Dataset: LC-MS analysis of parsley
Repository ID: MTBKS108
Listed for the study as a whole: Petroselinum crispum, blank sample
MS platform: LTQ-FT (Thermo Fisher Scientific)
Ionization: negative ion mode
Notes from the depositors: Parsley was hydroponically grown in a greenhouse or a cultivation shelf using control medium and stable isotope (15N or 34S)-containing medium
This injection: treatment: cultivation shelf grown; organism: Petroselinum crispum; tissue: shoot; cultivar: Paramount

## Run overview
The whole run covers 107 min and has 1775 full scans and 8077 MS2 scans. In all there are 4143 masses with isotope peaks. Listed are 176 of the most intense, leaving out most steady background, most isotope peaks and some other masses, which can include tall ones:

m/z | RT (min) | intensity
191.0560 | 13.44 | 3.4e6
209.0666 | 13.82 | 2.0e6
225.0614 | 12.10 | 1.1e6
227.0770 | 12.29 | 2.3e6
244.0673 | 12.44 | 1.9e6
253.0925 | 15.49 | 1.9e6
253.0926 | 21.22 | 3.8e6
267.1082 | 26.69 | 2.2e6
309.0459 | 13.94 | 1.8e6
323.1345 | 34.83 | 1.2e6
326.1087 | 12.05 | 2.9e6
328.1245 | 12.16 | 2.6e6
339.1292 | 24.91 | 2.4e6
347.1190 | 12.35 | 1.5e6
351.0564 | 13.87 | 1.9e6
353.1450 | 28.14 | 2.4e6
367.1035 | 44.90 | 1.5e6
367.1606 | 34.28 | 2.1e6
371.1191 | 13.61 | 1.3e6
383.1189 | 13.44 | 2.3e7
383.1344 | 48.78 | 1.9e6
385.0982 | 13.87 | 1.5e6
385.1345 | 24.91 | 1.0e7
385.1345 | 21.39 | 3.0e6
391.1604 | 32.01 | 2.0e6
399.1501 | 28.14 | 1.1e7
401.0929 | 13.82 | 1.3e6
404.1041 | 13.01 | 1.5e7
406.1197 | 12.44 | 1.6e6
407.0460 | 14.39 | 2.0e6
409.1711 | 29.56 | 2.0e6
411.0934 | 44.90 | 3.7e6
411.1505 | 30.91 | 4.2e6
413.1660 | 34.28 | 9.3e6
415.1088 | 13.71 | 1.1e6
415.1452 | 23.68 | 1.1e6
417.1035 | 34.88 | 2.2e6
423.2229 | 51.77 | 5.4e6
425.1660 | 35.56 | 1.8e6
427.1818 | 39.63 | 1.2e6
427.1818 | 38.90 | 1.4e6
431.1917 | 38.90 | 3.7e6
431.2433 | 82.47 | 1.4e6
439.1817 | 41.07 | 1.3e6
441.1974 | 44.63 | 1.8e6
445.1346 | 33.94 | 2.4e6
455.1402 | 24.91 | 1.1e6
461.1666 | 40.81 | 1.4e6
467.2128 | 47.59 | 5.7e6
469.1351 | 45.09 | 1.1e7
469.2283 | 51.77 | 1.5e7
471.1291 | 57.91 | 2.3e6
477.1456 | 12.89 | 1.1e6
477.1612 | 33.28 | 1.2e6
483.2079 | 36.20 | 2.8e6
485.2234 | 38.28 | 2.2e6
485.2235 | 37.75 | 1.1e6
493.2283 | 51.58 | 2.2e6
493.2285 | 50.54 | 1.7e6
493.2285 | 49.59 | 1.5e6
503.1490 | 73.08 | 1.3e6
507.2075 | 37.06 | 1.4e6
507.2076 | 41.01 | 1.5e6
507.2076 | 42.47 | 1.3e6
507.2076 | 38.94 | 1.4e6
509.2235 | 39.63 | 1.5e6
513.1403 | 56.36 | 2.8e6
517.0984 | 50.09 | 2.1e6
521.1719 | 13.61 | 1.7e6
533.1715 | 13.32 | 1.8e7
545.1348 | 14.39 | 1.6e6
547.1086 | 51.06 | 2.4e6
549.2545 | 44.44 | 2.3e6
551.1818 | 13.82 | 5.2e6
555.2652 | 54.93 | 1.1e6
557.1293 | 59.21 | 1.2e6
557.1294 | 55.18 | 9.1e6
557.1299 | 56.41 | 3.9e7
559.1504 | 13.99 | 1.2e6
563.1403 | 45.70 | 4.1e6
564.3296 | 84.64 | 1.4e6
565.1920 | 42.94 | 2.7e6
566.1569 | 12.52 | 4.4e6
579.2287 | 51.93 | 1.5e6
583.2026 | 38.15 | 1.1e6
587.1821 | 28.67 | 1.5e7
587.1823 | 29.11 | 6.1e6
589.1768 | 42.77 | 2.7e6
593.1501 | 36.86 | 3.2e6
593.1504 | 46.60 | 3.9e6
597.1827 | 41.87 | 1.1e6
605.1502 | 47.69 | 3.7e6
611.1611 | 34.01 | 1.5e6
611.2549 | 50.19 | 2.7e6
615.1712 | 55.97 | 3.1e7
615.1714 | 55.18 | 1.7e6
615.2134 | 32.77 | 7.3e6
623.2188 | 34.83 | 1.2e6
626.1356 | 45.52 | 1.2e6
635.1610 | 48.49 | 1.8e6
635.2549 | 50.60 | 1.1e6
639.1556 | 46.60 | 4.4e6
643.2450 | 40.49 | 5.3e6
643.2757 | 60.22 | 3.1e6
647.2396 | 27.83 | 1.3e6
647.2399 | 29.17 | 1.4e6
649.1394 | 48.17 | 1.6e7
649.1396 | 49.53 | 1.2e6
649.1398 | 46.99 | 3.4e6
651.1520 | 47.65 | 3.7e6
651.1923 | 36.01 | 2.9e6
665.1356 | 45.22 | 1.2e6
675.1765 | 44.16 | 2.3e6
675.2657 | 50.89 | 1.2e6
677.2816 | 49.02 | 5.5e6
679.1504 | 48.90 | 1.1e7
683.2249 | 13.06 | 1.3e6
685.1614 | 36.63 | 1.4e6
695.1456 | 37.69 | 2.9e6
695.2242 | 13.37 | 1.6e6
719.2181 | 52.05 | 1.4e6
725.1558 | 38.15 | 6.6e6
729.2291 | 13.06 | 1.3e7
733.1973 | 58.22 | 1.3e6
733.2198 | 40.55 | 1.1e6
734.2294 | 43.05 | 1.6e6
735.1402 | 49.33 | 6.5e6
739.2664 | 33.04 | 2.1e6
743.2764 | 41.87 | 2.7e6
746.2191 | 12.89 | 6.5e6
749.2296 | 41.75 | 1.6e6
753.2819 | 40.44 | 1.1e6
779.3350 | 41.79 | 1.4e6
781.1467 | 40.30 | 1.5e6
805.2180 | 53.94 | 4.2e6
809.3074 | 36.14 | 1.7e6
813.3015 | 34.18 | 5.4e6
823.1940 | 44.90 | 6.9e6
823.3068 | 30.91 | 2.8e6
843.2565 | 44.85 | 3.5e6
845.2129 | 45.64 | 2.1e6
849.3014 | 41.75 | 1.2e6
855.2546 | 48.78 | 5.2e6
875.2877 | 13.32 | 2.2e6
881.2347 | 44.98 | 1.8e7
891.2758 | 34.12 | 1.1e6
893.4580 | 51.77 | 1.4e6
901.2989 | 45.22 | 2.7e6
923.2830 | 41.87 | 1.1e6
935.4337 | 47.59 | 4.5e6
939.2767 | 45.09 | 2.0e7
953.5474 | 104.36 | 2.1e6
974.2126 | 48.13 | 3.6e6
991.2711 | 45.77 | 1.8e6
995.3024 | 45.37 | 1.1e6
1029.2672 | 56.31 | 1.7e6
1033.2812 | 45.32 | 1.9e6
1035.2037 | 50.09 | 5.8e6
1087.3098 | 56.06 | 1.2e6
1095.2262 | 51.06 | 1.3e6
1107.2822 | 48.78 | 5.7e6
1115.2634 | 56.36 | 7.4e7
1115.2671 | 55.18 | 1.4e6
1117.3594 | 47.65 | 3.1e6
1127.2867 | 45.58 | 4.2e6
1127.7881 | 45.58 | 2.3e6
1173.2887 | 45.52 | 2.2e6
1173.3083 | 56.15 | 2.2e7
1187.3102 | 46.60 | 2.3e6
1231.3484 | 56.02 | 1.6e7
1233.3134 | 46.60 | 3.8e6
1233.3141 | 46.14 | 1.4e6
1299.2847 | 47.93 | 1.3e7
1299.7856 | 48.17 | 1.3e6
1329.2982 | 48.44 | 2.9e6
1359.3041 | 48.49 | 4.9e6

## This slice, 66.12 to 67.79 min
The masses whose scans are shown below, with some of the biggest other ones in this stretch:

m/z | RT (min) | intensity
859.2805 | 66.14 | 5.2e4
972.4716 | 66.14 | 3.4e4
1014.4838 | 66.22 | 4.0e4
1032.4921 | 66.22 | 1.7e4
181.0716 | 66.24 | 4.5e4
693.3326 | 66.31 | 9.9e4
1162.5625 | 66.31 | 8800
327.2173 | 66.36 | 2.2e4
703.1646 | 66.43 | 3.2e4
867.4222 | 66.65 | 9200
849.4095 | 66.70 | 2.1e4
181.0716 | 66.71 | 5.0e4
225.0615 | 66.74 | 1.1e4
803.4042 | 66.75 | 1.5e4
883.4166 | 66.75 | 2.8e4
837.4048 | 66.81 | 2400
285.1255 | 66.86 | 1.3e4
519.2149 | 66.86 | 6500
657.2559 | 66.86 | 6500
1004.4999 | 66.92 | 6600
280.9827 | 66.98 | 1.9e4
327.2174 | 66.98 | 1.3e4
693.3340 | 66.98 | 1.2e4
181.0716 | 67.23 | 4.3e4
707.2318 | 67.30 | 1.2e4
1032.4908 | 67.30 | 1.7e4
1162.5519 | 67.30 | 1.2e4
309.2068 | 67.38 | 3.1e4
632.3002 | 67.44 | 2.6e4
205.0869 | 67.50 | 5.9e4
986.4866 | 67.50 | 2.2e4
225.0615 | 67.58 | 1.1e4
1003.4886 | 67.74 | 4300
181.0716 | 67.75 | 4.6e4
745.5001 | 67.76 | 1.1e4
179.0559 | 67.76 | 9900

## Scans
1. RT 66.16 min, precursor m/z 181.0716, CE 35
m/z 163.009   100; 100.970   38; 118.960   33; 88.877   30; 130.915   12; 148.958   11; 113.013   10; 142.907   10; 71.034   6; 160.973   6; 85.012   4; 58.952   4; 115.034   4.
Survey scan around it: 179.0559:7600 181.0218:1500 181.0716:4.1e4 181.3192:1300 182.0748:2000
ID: Ion formula probably C6H13O6-. Some main peaks are unassigned, so the spectrum may be mixed.

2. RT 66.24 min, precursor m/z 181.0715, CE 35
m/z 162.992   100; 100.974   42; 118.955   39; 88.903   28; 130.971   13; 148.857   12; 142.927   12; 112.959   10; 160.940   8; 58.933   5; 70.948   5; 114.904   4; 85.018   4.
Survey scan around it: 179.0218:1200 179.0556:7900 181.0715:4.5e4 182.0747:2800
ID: Ion formula probably C6H13O6-. Some main peaks are unassigned, so the spectrum may be mixed.

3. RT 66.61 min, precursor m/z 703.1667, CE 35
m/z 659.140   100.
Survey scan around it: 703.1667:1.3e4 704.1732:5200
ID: Ranked ion formulas (unconfirmed): C40H33O8P2-, score 0.09.

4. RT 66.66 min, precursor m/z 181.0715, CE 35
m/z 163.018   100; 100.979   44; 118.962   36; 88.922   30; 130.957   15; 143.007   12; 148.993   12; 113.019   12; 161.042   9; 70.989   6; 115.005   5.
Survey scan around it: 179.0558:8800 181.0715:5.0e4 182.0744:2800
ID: Ion formula probably C6H13O6-. Some main peaks are unassigned, so the spectrum may be mixed.

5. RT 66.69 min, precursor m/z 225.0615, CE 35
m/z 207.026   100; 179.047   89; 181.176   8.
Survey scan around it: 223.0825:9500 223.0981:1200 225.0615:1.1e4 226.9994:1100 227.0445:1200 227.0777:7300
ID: The ion is C7H13O8-. This scan alone may not settle the call. Some main peaks are unassigned, so the spectrum may be mixed.

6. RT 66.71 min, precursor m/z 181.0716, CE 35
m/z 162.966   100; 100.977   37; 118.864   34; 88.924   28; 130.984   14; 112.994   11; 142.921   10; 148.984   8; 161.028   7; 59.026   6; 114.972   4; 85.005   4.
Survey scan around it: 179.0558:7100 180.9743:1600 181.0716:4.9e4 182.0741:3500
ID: Ion formula probably C6H13O6-. Some main peaks are unassigned, so the spectrum may be mixed.

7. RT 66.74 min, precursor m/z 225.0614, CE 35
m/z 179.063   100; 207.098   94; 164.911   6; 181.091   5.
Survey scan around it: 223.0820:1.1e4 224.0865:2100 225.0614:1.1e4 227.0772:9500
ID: The ion is C7H13O8-. This scan alone may not settle the call. Some main peaks are unassigned, so the spectrum may be mixed.

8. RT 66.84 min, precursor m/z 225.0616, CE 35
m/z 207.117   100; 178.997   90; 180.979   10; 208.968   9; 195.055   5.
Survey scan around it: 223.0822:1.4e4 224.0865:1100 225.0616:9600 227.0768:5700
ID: The ion is C7H13O8-. This scan alone may not settle the call. Some main peaks are unassigned, so the spectrum may be mixed.

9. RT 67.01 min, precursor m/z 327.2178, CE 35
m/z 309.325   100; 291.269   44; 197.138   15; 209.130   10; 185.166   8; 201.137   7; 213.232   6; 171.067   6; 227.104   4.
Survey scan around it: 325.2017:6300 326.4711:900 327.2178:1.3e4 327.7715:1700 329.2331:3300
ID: The ion is C18H31O5-. This scan alone may not settle the call. Some main peaks are unassigned, so the spectrum may be mixed.

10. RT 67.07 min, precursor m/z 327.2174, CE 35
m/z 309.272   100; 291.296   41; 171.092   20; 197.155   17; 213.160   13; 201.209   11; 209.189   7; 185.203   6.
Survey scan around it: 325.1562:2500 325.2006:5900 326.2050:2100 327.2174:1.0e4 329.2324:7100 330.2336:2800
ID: The ion is C18H31O5-. This scan alone may not settle the call. Some main peaks are unassigned, so the spectrum may be mixed.

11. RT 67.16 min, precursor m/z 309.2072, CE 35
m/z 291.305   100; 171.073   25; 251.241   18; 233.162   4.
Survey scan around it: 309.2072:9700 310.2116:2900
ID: The ion is C18H29O4-. This scan alone may not settle the call. Some main peaks are unassigned, so the spectrum may be mixed.

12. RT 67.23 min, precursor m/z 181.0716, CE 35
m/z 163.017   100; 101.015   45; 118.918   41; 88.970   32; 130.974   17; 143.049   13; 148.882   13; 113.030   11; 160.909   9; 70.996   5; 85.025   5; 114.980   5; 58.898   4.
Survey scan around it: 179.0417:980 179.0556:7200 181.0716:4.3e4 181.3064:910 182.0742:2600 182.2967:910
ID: Ion formula probably C6H13O6-. Some main peaks are unassigned, so the spectrum may be mixed.

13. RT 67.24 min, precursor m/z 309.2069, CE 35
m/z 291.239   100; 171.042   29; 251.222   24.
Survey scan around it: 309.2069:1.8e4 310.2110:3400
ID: The ion is C18H29O4-. This scan alone may not settle the call. Some main peaks are unassigned, so the spectrum may be mixed.

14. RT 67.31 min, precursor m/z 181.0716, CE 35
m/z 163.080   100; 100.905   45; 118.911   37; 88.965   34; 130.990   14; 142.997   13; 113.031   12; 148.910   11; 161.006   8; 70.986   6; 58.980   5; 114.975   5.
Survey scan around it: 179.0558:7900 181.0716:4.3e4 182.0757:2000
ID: Ion formula probably C6H13O6-. Some main peaks are unassigned, so the spectrum may be mixed.

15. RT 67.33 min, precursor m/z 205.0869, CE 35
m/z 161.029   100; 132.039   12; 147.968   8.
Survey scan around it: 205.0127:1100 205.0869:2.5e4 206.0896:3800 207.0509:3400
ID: Ion formula probably C12H13O3-. Some main peaks are unassigned, so the spectrum may be mixed.

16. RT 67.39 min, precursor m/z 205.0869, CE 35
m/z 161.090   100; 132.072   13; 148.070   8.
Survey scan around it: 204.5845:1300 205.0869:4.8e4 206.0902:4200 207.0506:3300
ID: Ion formula probably C12H13O3-. This scan alone may not settle the call. Some main peaks are unassigned, so the spectrum may be mixed.

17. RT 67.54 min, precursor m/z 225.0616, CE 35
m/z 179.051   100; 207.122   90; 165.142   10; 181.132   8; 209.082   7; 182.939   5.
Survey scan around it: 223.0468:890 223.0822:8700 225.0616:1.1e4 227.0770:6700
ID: Ion formula probably C7H13O8-. Some main peaks are unassigned, so the spectrum may be mixed.

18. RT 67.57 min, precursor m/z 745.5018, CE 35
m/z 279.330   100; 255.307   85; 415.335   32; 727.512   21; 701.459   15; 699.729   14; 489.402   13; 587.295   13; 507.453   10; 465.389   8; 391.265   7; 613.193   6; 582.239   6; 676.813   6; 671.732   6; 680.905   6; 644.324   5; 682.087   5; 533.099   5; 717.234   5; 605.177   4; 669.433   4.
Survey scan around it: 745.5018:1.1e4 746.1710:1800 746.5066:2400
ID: Ion formula probably C40H74O10P-. Some main peaks are unassigned, so the spectrum may be mixed.

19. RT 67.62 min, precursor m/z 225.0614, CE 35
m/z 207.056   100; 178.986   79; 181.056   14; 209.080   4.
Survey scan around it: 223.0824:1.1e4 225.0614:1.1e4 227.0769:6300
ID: Ion formula probably C7H13O8-. Some main peaks are unassigned, so the spectrum may be mixed.

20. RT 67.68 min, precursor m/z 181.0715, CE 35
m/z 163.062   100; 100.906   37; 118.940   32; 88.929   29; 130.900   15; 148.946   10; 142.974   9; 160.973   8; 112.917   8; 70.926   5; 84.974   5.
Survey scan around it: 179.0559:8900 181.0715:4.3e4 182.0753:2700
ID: Ion formula probably C6H13O6-. Some main peaks are unassigned, so the spectrum may be mixed.

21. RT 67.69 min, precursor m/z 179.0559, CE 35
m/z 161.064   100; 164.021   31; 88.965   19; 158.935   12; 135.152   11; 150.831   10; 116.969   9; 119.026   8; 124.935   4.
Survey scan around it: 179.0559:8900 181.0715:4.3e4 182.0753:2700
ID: Ion formula probably C6H11O6-. Some main peaks are unassigned, so the spectrum may be mixed.

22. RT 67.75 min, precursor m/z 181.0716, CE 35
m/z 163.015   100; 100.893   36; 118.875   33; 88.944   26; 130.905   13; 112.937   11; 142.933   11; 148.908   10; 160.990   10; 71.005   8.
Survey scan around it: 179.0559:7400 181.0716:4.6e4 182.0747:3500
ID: Ion formula probably C6H13O6-. This scan alone may not settle the call. Some main peaks are unassigned, so the spectrum may be mixed.

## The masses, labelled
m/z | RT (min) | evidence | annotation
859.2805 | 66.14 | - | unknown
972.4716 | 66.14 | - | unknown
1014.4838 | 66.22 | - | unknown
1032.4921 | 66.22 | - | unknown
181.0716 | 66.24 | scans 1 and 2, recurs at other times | tentatively C6H13O6- (the spectrum may be mixed) (perhaps background, or a peak's tail)
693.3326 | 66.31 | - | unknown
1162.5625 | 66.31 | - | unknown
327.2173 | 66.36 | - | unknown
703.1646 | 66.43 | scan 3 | unknown
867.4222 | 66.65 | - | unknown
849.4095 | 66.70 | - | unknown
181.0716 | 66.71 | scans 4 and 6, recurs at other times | tentatively C6H13O6- (the spectrum may be mixed) (perhaps background, or a peak's tail)
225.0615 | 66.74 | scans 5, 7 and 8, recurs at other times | probably C7H13O8- (the spectrum may be mixed) (perhaps background, or a peak's tail)
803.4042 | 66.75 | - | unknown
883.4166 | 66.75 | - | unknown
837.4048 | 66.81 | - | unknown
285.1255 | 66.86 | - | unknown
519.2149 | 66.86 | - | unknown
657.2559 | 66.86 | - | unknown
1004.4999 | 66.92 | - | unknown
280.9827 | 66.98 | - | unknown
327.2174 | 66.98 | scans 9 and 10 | probably C18H31O5- (the spectrum may be mixed)
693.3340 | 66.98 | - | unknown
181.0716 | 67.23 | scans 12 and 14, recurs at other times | tentatively C6H13O6- (the spectrum may be mixed) (perhaps background, or a peak's tail)
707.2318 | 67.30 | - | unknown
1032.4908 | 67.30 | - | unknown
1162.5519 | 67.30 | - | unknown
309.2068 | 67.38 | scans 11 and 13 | probably C18H29O4- (the spectrum may be mixed)
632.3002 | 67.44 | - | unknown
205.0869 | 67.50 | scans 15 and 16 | tentatively C12H13O3- (the spectrum may be mixed)
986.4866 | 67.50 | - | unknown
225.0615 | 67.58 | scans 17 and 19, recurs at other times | tentatively C7H13O8- (the spectrum may be mixed) (perhaps background, or a peak's tail)
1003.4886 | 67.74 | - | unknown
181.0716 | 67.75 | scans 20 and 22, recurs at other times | tentatively C6H13O6- (the spectrum may be mixed) (perhaps background, or a peak's tail)
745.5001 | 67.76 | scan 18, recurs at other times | tentatively C40H74O10P- (the spectrum may be mixed) (perhaps background, or a peak's tail)
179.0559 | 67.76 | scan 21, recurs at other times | tentatively C6H11O6- (the spectrum may be mixed) (perhaps background, or a peak's tail)